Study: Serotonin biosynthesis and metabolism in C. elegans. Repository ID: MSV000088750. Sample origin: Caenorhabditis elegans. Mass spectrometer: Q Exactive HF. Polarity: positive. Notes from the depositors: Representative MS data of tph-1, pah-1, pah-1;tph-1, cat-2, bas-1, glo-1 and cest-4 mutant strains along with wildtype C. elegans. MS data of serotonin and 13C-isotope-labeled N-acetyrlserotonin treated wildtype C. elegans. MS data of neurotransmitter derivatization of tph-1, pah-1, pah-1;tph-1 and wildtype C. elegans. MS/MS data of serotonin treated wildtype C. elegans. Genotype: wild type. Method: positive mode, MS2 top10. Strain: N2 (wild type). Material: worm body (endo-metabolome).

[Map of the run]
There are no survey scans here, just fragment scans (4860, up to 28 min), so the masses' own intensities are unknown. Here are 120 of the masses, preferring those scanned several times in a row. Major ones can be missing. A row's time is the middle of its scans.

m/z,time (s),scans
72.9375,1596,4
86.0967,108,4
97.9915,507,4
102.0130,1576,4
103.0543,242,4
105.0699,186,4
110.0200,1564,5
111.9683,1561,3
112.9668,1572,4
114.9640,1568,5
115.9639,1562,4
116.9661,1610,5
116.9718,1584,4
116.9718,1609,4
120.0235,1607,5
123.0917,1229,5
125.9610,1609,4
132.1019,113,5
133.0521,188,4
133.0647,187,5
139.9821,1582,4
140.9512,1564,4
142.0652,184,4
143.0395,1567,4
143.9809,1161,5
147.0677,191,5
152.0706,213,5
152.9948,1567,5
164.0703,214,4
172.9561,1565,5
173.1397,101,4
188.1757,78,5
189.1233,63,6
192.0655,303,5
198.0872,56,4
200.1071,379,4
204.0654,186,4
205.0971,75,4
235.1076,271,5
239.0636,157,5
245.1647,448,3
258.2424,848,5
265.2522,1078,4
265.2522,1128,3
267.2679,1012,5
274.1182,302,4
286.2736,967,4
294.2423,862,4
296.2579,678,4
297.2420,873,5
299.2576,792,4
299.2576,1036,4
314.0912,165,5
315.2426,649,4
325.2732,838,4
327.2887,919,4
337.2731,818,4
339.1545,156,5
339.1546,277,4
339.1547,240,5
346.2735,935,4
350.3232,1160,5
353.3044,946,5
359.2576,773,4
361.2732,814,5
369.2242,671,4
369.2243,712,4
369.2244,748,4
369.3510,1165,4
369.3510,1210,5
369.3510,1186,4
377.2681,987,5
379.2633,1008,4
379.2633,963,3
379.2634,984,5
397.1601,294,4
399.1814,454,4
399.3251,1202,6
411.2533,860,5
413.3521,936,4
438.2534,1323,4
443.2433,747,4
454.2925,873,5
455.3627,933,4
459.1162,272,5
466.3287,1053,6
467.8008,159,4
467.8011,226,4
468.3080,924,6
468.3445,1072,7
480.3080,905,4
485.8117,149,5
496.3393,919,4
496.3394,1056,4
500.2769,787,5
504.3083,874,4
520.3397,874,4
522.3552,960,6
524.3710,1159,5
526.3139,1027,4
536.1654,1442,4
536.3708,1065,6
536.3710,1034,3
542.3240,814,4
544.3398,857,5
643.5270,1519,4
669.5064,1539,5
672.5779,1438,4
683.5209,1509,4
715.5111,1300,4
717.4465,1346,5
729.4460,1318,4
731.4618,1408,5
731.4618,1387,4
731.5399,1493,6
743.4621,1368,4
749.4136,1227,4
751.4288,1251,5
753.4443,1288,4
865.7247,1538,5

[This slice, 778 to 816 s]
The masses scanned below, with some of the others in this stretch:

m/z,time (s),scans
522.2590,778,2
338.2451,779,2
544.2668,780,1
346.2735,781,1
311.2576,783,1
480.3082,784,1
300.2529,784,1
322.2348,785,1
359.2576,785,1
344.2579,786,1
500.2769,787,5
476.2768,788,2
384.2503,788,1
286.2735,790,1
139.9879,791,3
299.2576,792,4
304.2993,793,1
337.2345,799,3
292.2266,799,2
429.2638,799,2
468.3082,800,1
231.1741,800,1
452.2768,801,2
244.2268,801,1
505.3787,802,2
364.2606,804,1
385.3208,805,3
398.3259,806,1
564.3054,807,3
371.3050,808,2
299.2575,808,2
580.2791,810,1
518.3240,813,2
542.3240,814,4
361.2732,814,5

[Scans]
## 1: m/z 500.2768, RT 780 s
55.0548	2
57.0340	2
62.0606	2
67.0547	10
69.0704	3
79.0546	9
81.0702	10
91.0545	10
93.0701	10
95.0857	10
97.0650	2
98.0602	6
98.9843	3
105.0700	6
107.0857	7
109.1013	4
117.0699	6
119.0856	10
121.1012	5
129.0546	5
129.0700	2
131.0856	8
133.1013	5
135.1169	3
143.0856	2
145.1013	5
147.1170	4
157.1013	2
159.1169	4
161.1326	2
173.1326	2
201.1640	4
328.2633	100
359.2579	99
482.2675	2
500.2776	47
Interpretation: Fragments are those of a lysophosphatidylethanolamine. Mass fits LPE 20:5, C25H42NO7P, as [M+H]+.
Peak assignments: 67.0547 C5H7+; 79.0546 C6H7+; 81.0702 C6H9+; 91.0545 C7H7+; 93.0701 C7H9+; 95.0857 C7H11+; 98.0602 C5H8NO+; 105.0700 C8H9+; 107.0857 C8H11+; 117.0699 C9H9+; 119.0856 C9H11+; 121.1012 C9H13+; 129.0546 C6H9O3+; 131.0856 C10H11+; 133.1013 C10H13+; 145.1013 C11H13+; 159.1169 C12H15+; 328.2633 C22H34NO+; 359.2579 C23H35O3+; 500.2776 C25H43NO7P+ precursor

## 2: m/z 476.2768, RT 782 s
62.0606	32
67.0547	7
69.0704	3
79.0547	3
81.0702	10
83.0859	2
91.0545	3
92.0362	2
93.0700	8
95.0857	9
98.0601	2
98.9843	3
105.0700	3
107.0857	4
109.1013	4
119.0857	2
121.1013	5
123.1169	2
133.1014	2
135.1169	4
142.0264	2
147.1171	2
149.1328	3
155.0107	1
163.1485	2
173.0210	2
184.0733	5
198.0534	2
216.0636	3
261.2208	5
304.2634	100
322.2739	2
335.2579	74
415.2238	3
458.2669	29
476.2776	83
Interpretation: Level 3: LPE 18:3 | C23H42NO7P | [M+H]+. Double-bond position and branching are not determined.
Peak assignments: 62.0606 C2H8NO+; 67.0547 C5H7+; 81.0702 C6H9+; 93.0700 C7H9+; 95.0857 C7H11+; 107.0857 C8H11+; 121.1013 C9H13+; 261.2208 C18H29O+; 304.2634 C20H34NO+; 335.2579 C21H35O3+; 458.2669 C23H41NO6P+ (H2O lost); 476.2776 C23H43NO7P+ precursor

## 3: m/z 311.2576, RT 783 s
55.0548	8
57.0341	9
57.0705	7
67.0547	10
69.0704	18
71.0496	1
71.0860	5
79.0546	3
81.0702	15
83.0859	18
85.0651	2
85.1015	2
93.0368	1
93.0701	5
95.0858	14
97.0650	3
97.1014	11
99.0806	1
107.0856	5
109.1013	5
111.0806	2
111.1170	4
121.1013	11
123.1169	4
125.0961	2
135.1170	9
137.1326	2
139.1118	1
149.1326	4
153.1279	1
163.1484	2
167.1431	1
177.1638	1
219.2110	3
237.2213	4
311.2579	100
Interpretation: Tentatively the lipid MG 16:1 (C19H36O4, [M+H-H2O]+). (p = 0.53).
Peak assignments: 55.0548 C4H7+; 57.0341 C3H5O+; 57.0705 C4H9+; 67.0547 C5H7+; 69.0704 C5H9+; 71.0496 C4H7O+; 71.0860 C5H11+; 79.0546 C6H7+; 81.0702 C6H9+; 83.0859 C6H11+; 85.0651 C5H9O+; 85.1015 C6H13+; 93.0701 C7H9+; 95.0858 C7H11+; 97.0650 C6H9O+; 97.1014 C7H13+; 99.0806 C6H11O+; 107.0856 C8H11+; 109.1013 C8H13+; 111.0806 C7H11O+; 111.1170 C8H15+; 121.1013 C9H13+; 123.1169 C9H15+; 125.0961 C8H13O+; 135.1170 C10H15+; 137.1326 C10H17+; 139.1118 C9H15O+; 149.1326 C11H17+; 153.1279 C10H17O+; 163.1484 C12H19+; 167.1431 C11H19O+; 177.1638 C13H21+; 219.2110 C16H27+ (C3H8O3 lost); 237.2213 C16H29O+ (C3H6O2 lost); 311.2579 C19H35O3+ precursor

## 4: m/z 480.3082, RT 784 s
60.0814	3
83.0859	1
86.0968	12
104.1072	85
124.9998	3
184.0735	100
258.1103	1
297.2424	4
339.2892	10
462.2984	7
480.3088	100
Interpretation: The ion is C23H47NO7P+. (p = 1.00). Class: Glycerophospholipids.
Peak assignments: 86.0968 C5H12N+; 104.1072 C5H14NO+; 184.0735 C5H15NO4P+; 297.2424 C18H33O3+; 339.2892 C21H39O3+; 462.2984 C23H45NO6P+ (H2O lost); 480.3088 C23H47NO7P+ precursor

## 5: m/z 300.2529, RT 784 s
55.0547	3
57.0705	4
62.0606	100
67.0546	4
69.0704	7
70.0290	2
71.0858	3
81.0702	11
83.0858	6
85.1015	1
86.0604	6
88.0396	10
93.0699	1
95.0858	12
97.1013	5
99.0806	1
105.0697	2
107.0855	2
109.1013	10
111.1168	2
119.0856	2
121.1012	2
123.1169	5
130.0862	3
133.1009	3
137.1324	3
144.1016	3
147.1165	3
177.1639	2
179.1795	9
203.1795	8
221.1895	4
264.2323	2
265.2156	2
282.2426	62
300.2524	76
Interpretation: Tentatively the lipid NAE 15:1;O (C17H33NO3, [M+H]+). (p = 0.72).
Peak assignments: 57.0705 C4H9+; 62.0606 C2H8NO+; 69.0704 C5H9+; 81.0702 C6H9+; 83.0858 C6H11+; 86.0604 C4H8NO+; 88.0396 C3H6NO2+; 95.0858 C7H11+; 97.1013 C7H13+; 109.1013 C8H13+; 123.1169 C9H15+; 179.1795 C13H23+; 203.1795 C15H23+; 282.2426 C17H32NO2+ (H2O lost); 300.2524 C17H34NO3+ precursor

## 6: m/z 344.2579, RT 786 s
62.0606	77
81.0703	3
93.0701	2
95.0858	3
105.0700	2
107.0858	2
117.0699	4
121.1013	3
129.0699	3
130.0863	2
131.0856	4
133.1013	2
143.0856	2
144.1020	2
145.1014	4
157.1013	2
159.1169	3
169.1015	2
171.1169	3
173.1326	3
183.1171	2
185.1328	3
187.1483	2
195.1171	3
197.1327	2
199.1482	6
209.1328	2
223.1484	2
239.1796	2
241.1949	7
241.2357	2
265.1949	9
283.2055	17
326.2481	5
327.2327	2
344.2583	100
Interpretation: Level 3: NAE 20:6 | C22H33NO2 | [M+H]+. The chain is known only by its carbons and double bonds.
Peak assignments: 62.0606 C2H8NO+; 95.0858 C7H11+; 117.0699 C9H9+; 131.0856 C10H11+; 145.1014 C11H13+; 173.1326 C13H17+; 185.1328 C14H17+; 199.1482 C15H19+; 241.1949 C18H25+; 265.1949 C20H25+; 283.2055 C20H27O+ (C2H7NO lost); 326.2481 C22H32NO+ (H2O lost); 344.2583 C22H34NO2+ precursor

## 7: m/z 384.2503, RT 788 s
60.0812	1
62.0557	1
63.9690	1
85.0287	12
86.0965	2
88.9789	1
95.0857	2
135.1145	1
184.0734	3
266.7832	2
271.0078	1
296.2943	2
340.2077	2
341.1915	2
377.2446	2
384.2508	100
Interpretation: Small ions: 95.0857 C7H11+, 86.0965 C5H12N+, 85.0287 C4H5O2+, 60.0812 C3H10N+. Ranked ion formulas (unconfirmed): C17H39NO6P+, score 0.15. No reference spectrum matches.

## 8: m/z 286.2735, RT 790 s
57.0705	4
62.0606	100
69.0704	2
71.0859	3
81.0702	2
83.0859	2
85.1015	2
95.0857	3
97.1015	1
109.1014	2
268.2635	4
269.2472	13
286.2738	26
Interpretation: Likely formula C17H35NO2 ([M+H]+, ion C17H36NO2+). (p = 1.00). Class: Organonitrogen compounds.
Peak assignments: 62.0606 C2H8NO+; 268.2635 C17H34NO+ (H2O lost); 269.2472 C17H33O2+ (NH3 lost); 286.2738 C17H36NO2+ precursor

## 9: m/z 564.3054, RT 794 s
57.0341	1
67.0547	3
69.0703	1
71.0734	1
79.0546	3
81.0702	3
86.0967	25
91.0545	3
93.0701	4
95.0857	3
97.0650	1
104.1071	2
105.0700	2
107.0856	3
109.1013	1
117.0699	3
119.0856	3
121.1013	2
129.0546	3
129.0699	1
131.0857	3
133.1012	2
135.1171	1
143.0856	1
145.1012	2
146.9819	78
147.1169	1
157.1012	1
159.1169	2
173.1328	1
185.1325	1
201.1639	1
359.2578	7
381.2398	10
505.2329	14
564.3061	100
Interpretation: Likely the lipid LPC 20:5 (C28H48NO7P, [M+Na]+). (p = 0.81).
Peak assignments: 67.0547 C5H7+; 79.0546 C6H7+; 81.0702 C6H9+; 86.0967 C5H12N+; 91.0545 C7H7+; 93.0701 C7H9+; 95.0857 C7H11+; 119.0856 C9H11+; 146.9819 C2H5NaO4P+; 359.2578 C23H35O3+; 505.2329 C25H39NaO7P+ (C3H9N lost); 564.3061 C28H48NNaO7P+ precursor

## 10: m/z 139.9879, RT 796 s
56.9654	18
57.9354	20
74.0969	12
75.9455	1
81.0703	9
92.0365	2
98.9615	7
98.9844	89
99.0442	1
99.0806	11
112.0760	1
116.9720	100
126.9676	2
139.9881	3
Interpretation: Reads as inorganic or metal-containing ion. (p = 0.80)

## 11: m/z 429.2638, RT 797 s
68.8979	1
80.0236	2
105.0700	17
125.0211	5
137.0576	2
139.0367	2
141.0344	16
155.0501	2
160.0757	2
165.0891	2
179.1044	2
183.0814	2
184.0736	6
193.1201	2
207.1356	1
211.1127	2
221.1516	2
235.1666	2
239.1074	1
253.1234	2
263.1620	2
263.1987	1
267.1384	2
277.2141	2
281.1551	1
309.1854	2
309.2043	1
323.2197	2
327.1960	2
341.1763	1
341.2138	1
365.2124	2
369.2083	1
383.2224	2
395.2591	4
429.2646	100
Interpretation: Small ions: 105.0700 C8H9+. No formula scored well. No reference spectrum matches.

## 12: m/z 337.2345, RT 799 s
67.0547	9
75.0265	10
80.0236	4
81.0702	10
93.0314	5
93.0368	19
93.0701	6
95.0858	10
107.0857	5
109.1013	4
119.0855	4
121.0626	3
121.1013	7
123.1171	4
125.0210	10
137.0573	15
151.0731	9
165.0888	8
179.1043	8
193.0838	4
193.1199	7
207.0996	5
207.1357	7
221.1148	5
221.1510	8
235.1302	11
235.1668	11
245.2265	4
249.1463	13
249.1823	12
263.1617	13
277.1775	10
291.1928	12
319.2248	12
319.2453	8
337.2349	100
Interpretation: Neutral losses: H2O to 319.2248, C2H6O to 291.1928. Small ions: 123.1171 C9H15+, 121.1013 C9H13+, 119.0855 C9H11+, 109.1013 C8H13+, 107.0857 C8H11+, 95.0858 C7H11+, 93.0701 C7H9+, 81.0702 C6H9+, 67.0547 C5H7+. No formula scored well. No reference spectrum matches.

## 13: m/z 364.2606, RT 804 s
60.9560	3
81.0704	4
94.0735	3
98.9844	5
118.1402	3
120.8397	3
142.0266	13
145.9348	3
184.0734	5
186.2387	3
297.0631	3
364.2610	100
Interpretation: Small ions: 81.0704 C6H9+. Ranked ion formulas (unconfirmed): C18H39NO4P+, score 0.29. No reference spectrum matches.

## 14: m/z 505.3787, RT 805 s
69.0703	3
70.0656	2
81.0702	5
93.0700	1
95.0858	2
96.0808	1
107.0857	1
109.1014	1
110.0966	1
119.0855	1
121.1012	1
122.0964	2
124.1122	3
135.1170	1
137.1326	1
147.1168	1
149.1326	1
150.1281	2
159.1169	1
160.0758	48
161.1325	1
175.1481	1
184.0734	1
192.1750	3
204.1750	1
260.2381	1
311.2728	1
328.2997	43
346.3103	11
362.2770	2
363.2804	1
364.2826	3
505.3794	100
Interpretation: Tentative composition C33H49N2O2+. (p = 0.59).
Peak assignments: 69.0703 C5H9+; 70.0656 C4H8N+; 81.0702 C6H9+; 95.0858 C7H11+; 122.0964 C8H12N+; 124.1122 C8H14N+; 160.0758 C10H10NO+; 192.1750 C13H22N+; 328.2997 C23H38N+; 346.3103 C23H40NO+; 505.3794 C33H49N2O2+ precursor

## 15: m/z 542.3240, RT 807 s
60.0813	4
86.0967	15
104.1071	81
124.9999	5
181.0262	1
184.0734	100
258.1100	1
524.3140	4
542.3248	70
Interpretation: Fragments are those of a lysophosphatidylcholine. Mass fits LPC 20:5, C28H48NO7P, as [M+H]+. The chain is known only by its carbons and double bonds.
Peak assignments: 60.0813 C3H10N+; 86.0967 C5H12N+; 104.1071 C5H14NO+; 124.9999 C2H6O4P+; 184.0734 C5H15NO4P+; 524.3140 C28H47NO6P+ (H2O lost); 542.3248 C28H49NO7P+ precursor

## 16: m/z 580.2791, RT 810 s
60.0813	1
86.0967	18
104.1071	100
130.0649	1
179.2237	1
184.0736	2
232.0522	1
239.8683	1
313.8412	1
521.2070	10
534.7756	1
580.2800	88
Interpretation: This mass peaks at the same time as that of scan 9, and the two masses fit one molecule, C28H48NO7P, as [M+Na]+ there and [M+K]+ here. Tentatively the lipid LPC 20:5 (C28H48NO7P, [M+K]+). (p = 0.60).
Peak assignments: 86.0967 C5H12N+; 104.1071 C5H14NO+; 521.2070 C25H39KO7P+ (C3H9N lost); 580.2800 C28H48KNO7P+ precursor

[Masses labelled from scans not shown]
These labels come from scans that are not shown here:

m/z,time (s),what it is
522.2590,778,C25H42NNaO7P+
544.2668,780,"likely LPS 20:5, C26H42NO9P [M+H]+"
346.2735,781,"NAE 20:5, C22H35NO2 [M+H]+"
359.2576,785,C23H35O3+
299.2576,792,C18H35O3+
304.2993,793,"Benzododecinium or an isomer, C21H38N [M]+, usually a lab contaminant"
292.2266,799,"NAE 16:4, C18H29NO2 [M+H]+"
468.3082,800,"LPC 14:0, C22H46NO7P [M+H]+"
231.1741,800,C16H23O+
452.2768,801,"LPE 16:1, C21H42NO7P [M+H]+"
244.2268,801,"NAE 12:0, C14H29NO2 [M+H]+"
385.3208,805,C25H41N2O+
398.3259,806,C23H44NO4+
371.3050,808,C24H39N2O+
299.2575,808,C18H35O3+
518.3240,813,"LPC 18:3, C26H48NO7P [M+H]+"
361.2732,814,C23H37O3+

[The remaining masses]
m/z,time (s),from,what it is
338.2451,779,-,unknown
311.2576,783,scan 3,"tentatively MG 16:1, C19H36O4 [M+H-H2O]+"
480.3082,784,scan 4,C23H47NO7P+
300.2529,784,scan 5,"tentatively NAE 15:1;O, C17H33NO3 [M+H]+"
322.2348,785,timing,probably [M+Na]+ of the molecule that gives 300.2529 (tentatively NAE 15:1;O)
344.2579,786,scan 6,"NAE 20:6, C22H33NO2 [M+H]+"
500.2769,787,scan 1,"LPE 20:5, C25H42NO7P [M+H]+"
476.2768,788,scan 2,"LPE 18:3, C23H42NO7P [M+H]+"
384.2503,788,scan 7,unknown
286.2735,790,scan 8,probably C17H35NO2 [M+H]+
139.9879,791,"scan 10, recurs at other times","probably an inorganic or metal-containing ion (perhaps background, or a peak's tail)"
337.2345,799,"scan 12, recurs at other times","unknown (perhaps background, or a peak's tail)"
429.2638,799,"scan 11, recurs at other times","unknown (perhaps background, or a peak's tail)"
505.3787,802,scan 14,tentatively C33H49N2O2+
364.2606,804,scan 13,unknown
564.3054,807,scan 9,"likely LPC 20:5, C28H48NO7P [M+Na]+"
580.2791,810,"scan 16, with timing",probably [M+K]+ of the molecule that gives 542.3240 (LPC 20:5)
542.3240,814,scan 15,"LPC 20:5, C28H48NO7P [M+H]+"

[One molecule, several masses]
- At 784 s, 2 masses probably come from one molecule, tentatively NAE 15:1;O (C17H33NO3): 300.2529 [M+H]+ and 322.2348 [M+Na]+.
- At 814 s, 2 masses probably come from one molecule, LPC 20:5 (C28H48NO7P): 542.3240 [M+H]+ and 580.2791 [M+K]+.